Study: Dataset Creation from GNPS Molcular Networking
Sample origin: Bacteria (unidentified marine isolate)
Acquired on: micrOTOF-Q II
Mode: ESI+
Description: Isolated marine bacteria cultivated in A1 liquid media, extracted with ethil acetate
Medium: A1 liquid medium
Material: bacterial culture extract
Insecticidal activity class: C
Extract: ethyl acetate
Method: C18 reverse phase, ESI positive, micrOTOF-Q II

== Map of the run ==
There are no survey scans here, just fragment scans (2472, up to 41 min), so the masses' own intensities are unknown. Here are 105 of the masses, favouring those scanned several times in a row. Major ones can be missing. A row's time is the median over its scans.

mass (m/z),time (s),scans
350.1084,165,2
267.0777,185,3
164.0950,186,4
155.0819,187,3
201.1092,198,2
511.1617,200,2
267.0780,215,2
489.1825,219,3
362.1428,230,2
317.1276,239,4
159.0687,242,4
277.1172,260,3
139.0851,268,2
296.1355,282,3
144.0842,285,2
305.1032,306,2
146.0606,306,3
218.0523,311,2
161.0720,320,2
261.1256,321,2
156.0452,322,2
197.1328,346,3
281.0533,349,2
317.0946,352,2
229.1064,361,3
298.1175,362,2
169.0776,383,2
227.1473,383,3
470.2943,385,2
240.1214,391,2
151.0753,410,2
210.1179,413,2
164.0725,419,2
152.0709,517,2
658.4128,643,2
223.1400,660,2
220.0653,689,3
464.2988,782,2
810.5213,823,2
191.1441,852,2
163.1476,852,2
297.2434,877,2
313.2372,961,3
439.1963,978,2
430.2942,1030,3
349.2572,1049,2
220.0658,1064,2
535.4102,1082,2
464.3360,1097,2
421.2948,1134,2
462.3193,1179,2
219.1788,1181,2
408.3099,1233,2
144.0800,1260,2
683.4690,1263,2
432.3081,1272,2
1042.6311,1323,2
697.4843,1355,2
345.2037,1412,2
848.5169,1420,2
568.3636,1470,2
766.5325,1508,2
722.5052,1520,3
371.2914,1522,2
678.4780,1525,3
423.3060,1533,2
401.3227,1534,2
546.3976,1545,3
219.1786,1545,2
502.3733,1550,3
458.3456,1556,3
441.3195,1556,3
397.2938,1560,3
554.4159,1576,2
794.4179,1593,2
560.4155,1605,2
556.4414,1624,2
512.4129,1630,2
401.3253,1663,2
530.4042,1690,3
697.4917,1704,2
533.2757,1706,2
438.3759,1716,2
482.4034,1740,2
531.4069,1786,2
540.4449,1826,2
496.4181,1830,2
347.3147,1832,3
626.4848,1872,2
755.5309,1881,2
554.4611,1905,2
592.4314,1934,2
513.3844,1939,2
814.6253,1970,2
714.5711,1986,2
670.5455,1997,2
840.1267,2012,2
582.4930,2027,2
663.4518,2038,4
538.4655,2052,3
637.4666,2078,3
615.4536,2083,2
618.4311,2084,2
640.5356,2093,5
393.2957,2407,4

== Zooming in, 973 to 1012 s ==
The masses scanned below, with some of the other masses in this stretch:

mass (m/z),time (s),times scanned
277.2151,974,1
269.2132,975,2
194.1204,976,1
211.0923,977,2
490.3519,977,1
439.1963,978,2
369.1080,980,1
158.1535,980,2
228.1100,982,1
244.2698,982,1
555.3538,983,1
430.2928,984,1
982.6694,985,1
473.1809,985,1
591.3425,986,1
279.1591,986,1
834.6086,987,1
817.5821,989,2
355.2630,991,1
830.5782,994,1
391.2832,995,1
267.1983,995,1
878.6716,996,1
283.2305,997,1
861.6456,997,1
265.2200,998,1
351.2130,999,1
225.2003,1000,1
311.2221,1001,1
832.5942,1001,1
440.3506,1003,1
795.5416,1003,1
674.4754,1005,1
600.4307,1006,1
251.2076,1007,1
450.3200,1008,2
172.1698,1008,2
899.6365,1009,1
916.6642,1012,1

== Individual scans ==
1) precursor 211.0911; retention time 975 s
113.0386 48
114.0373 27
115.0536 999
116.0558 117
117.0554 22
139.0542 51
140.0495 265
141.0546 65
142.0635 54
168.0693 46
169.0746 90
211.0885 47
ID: Formula candidates: C10H15N2OS+, score 0.09.

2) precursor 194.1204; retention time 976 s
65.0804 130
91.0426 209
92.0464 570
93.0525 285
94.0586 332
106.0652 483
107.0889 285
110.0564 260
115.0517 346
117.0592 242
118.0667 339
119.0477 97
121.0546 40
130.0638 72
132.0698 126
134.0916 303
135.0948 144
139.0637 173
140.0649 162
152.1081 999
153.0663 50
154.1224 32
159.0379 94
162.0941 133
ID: Neutral losses: CH4O to 162.0941, C2H2O to 152.1081.

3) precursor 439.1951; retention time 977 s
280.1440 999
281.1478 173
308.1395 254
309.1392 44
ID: C23H27N4O5+; most likely C23H26N4O5 as [M+H]+. No structure assigned. Likely class: Carboxylic acids and derivatives.
Peak assignments:
- 309.1392 = C22H17N2+
- 308.1395 = C18H18N3O2+
- 280.1440 = C17H18N3O+

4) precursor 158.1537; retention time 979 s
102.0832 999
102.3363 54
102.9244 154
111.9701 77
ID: Best ion formula, uncertain: C9H20NO+. Much of the strong signal is not assigned to this ion.

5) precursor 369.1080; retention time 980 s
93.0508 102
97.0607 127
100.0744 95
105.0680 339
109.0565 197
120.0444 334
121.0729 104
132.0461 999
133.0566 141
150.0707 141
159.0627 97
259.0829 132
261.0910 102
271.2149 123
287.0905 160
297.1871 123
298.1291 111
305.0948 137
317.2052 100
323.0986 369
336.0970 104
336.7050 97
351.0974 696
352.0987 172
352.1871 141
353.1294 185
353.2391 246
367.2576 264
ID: Neutral losses: H2O to 351.0974, CH2O2 to 323.0986.

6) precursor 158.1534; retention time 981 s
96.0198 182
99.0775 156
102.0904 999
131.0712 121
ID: C9H20NO+; most likely C9H19NO as [M+H]+. No structure assigned.
Peak assignments:
- 102.0904 = C5H12NO+ (loss of C4H8)

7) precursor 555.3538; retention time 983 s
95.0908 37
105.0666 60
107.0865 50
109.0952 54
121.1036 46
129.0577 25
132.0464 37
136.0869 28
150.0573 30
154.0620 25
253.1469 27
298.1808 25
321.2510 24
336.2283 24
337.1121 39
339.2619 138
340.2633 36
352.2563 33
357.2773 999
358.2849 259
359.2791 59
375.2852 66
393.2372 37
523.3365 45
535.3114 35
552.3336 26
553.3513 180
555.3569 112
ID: Best ion formula, uncertain: C26H47N6O7+. This spectrum alone may not be enough to confirm it.
Peak assignments:
- 375.2852 = C20H35N6O+
- 358.2849 = C22H36N3O+
- 107.0865 = C8H11+
- 105.0666 = C3H9N2O2+

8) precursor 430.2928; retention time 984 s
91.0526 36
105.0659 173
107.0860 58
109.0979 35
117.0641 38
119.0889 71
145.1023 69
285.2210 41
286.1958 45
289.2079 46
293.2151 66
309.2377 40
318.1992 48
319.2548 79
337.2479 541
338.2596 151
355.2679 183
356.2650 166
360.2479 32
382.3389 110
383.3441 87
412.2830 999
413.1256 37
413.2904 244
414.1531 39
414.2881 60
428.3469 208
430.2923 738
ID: Best ion formula, uncertain: C26H40NO4+. This spectrum alone may not be enough to confirm it.
Peak assignments:
- 430.2923 = C26H40NO4+ (precursor)
- 412.2830 = C26H38NO3+ (loss of H2O)
- 337.2479 = C24H33O+ (loss of C2H7NO3)
- 309.2377 = C19H33O3+
- 285.2210 = C20H29O+
- 107.0860 = C8H11+

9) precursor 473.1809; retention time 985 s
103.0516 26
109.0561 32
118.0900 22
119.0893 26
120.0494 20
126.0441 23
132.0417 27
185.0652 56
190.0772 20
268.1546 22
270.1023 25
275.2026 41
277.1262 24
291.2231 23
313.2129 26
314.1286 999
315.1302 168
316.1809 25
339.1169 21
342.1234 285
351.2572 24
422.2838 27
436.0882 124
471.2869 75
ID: C26H25N4O5+; most likely C26H24N4O5 as [M+H]+. No structure assigned.
Peak assignments:
- 342.1234 = C21H16N3O2+
- 314.1286 = C20H16N3O+
- 185.0652 = C6H9N4O3+

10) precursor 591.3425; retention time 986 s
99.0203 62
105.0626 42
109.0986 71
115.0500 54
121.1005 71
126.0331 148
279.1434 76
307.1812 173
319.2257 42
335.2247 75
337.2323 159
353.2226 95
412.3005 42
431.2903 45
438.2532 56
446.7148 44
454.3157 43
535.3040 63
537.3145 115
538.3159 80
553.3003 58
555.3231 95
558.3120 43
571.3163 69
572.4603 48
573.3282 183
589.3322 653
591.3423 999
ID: Neutral losses: H2O to 573.3282, 2 H2O to 555.3231.

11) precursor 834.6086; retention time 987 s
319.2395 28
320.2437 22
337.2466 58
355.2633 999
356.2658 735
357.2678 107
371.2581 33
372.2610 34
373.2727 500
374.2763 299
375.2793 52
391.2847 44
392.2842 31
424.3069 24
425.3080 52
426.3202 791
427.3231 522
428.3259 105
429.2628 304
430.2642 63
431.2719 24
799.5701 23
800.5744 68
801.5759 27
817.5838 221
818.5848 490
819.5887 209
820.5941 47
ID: The ion is C48H84NO10+. Likely class: Steroids and steroid derivatives.
Peak assignments:
- 817.5838 = C48H81O10+ (loss of NH3)
- 426.3202 = C24H44NO5+
- 425.3080 = C21H45O8+
- 391.2847 = C24H39O4+
- 373.2727 = C24H37O3+
- 355.2633 = C24H35O2+

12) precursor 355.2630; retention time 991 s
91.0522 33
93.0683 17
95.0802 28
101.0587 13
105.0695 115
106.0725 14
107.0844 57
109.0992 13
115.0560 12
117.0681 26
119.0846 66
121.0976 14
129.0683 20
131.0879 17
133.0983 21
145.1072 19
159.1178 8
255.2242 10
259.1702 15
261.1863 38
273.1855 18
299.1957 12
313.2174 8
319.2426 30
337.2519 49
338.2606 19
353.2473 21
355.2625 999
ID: Best ion formula, uncertain: C22H36NaO2+. Possibly formed in the source.
Peak assignments:
- 355.2625 = C22H36NaO2+ (precursor)
- 337.2519 = C22H34NaO+ (loss of H2O)
- 299.1957 = C18H28NaO2+ (loss of C4H8)
- 261.1863 = C17H25O2+ (loss of C5H11Na)
- 159.1178 = C12H15+
- 119.0846 = C9H11+
- 105.0695 = C8H9+
- 101.0587 = C5H9O2+

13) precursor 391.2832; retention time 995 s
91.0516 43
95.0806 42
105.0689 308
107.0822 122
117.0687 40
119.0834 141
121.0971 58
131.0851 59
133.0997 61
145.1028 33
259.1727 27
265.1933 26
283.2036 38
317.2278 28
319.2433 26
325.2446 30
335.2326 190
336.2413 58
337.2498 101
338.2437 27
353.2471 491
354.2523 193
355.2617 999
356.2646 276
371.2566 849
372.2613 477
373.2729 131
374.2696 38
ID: Best ion formula, uncertain: C22H40NaO4+.
Peak assignments:
- 373.2729 = C22H38NaO3+ (loss of H2O)
- 131.0851 = C10H11+
- 117.0687 = C9H9+
- 105.0689 = C8H9+

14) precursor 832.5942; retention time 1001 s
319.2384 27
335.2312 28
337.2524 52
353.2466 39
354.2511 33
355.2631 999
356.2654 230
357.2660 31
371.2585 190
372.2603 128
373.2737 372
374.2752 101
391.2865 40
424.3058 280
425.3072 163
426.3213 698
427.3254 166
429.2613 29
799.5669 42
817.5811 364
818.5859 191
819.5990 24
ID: Best ion formula, uncertain: C48H82NO10+. Likely class: Steroids and steroid derivatives.
Peak assignments:
- 426.3213 = C24H44NO5+
- 424.3058 = C24H42NO5+
- 373.2737 = C24H37O3+
- 371.2585 = C24H35O3+
- 355.2631 = C24H35O2+
- 337.2524 = C24H33O+

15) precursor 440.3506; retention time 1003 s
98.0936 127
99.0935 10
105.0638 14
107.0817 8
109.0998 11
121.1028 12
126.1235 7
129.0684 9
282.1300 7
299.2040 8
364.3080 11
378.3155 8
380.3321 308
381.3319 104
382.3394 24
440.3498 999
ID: C29H46NO2+; most likely C29H45NO2 as [M+H]+. No structure assigned.
Peak assignments:
- 440.3498 = C29H46NO2+ (precursor)
- 380.3321 = C27H42N+ (loss of C2H4O2)
Possible structures for C29H45NO2 [M+H]+ (probability):
- CC(=O)OC1CCC2(C)C(=CCC3C2CCC2(C)C3CC3C2C(C)C2CCC(C)CN23)C1, p=0.10
- CC(=O)OC1CC2C3CC=C4CC=CCC4(C)C3CCC2(C)C1C(C)C1CCC(C)CN1 (in silico), p=0.03
- not listed, p=0.87

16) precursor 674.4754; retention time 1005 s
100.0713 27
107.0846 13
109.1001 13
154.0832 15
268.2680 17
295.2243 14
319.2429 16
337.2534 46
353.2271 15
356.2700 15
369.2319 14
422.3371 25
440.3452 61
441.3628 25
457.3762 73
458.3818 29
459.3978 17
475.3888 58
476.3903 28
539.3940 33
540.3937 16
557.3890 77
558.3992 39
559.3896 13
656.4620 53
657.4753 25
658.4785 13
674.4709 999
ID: Formula candidates: C43H64NO5+, score 0.40; C38H64N3O7+, score 0.20. Neutral losses: H2O to 656.4620.

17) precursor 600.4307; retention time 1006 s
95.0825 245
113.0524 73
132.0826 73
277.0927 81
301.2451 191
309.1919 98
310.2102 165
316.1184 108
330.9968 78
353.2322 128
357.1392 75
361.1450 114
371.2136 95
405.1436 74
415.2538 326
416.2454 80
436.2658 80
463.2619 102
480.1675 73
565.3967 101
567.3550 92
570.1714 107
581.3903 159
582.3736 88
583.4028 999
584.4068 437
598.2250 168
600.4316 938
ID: Formula candidates: C33H59N3NaO5+, score 0.14. Neutral losses: NH3 to 583.4028.

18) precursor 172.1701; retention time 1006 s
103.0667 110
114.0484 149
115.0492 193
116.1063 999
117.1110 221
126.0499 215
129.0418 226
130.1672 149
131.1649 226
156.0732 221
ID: C10H22NO+; most likely C10H21NO as [M+H]+. No structure assigned. Much of the strong signal is not assigned to this ion.

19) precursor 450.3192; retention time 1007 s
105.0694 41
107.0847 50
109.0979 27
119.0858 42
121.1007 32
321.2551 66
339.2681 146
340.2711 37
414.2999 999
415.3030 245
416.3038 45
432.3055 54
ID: The ion is C26H44NO5+. Likely class: Steroids and steroid derivatives.
Peak assignments:
- 432.3055 = C26H42NO4+ (loss of H2O)
- 414.2999 = C26H40NO3+ (loss of 2 H2O)
- 339.2681 = C24H35O+
- 321.2551 = C24H33+
- 119.0858 = C9H11+
- 107.0847 = C8H11+
- 105.0694 = C8H9+

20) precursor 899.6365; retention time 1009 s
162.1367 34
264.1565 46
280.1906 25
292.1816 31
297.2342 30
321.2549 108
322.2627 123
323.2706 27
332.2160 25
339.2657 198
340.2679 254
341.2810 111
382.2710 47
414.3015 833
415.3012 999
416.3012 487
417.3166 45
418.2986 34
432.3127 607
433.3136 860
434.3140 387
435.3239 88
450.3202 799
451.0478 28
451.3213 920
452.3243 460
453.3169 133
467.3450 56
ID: The ion is C52H87N2O10+. Likely class: Steroids and steroid derivatives.
Peak assignments:
- 450.3202 = C26H44NO5+
- 433.3136 = C23H45O7+
- 382.2710 = C25H36NO2+
- 264.1565 = C15H22NO3+

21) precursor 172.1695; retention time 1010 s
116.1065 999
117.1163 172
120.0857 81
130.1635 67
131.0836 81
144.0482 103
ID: C10H22NO+; most likely C10H21NO as [M+H]+. No structure assigned. A better scan would help confirm this.
Peak assignments:
- 116.1065 = C6H14NO+ (loss of C4H8)

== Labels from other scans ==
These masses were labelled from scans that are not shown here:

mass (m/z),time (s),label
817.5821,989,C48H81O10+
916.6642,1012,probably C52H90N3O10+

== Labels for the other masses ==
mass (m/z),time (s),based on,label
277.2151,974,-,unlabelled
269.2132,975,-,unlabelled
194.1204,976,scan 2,unlabelled
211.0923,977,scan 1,unlabelled
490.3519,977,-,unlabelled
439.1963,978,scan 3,probably C23H26N4O5 [M+H]+
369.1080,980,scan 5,unlabelled
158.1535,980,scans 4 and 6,probably C9H19NO [M+H]+
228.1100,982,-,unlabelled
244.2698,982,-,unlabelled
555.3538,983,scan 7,tentatively C26H47N6O7+
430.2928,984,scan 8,tentatively C26H40NO4+
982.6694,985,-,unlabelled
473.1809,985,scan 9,probably C26H24N4O5 [M+H]+
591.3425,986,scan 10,unlabelled
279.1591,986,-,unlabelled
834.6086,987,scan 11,C48H84NO10+
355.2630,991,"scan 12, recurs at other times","tentatively C22H36NaO2+ (perhaps background, or a peak's tail)"
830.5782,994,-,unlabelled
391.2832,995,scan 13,tentatively C22H40NaO4+
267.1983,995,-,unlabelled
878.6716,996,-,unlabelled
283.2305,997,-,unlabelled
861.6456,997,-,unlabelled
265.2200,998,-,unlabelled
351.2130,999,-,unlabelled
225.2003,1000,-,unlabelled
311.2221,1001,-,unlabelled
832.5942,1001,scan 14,tentatively C48H82NO10+
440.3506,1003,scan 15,probably C29H45NO2 [M+H]+
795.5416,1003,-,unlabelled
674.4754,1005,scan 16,unlabelled
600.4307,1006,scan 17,unlabelled
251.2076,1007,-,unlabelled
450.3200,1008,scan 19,C26H44NO5+
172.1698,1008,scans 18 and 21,probably C10H21NO [M+H]+ (the spectrum may be mixed)
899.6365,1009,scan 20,C52H87N2O10+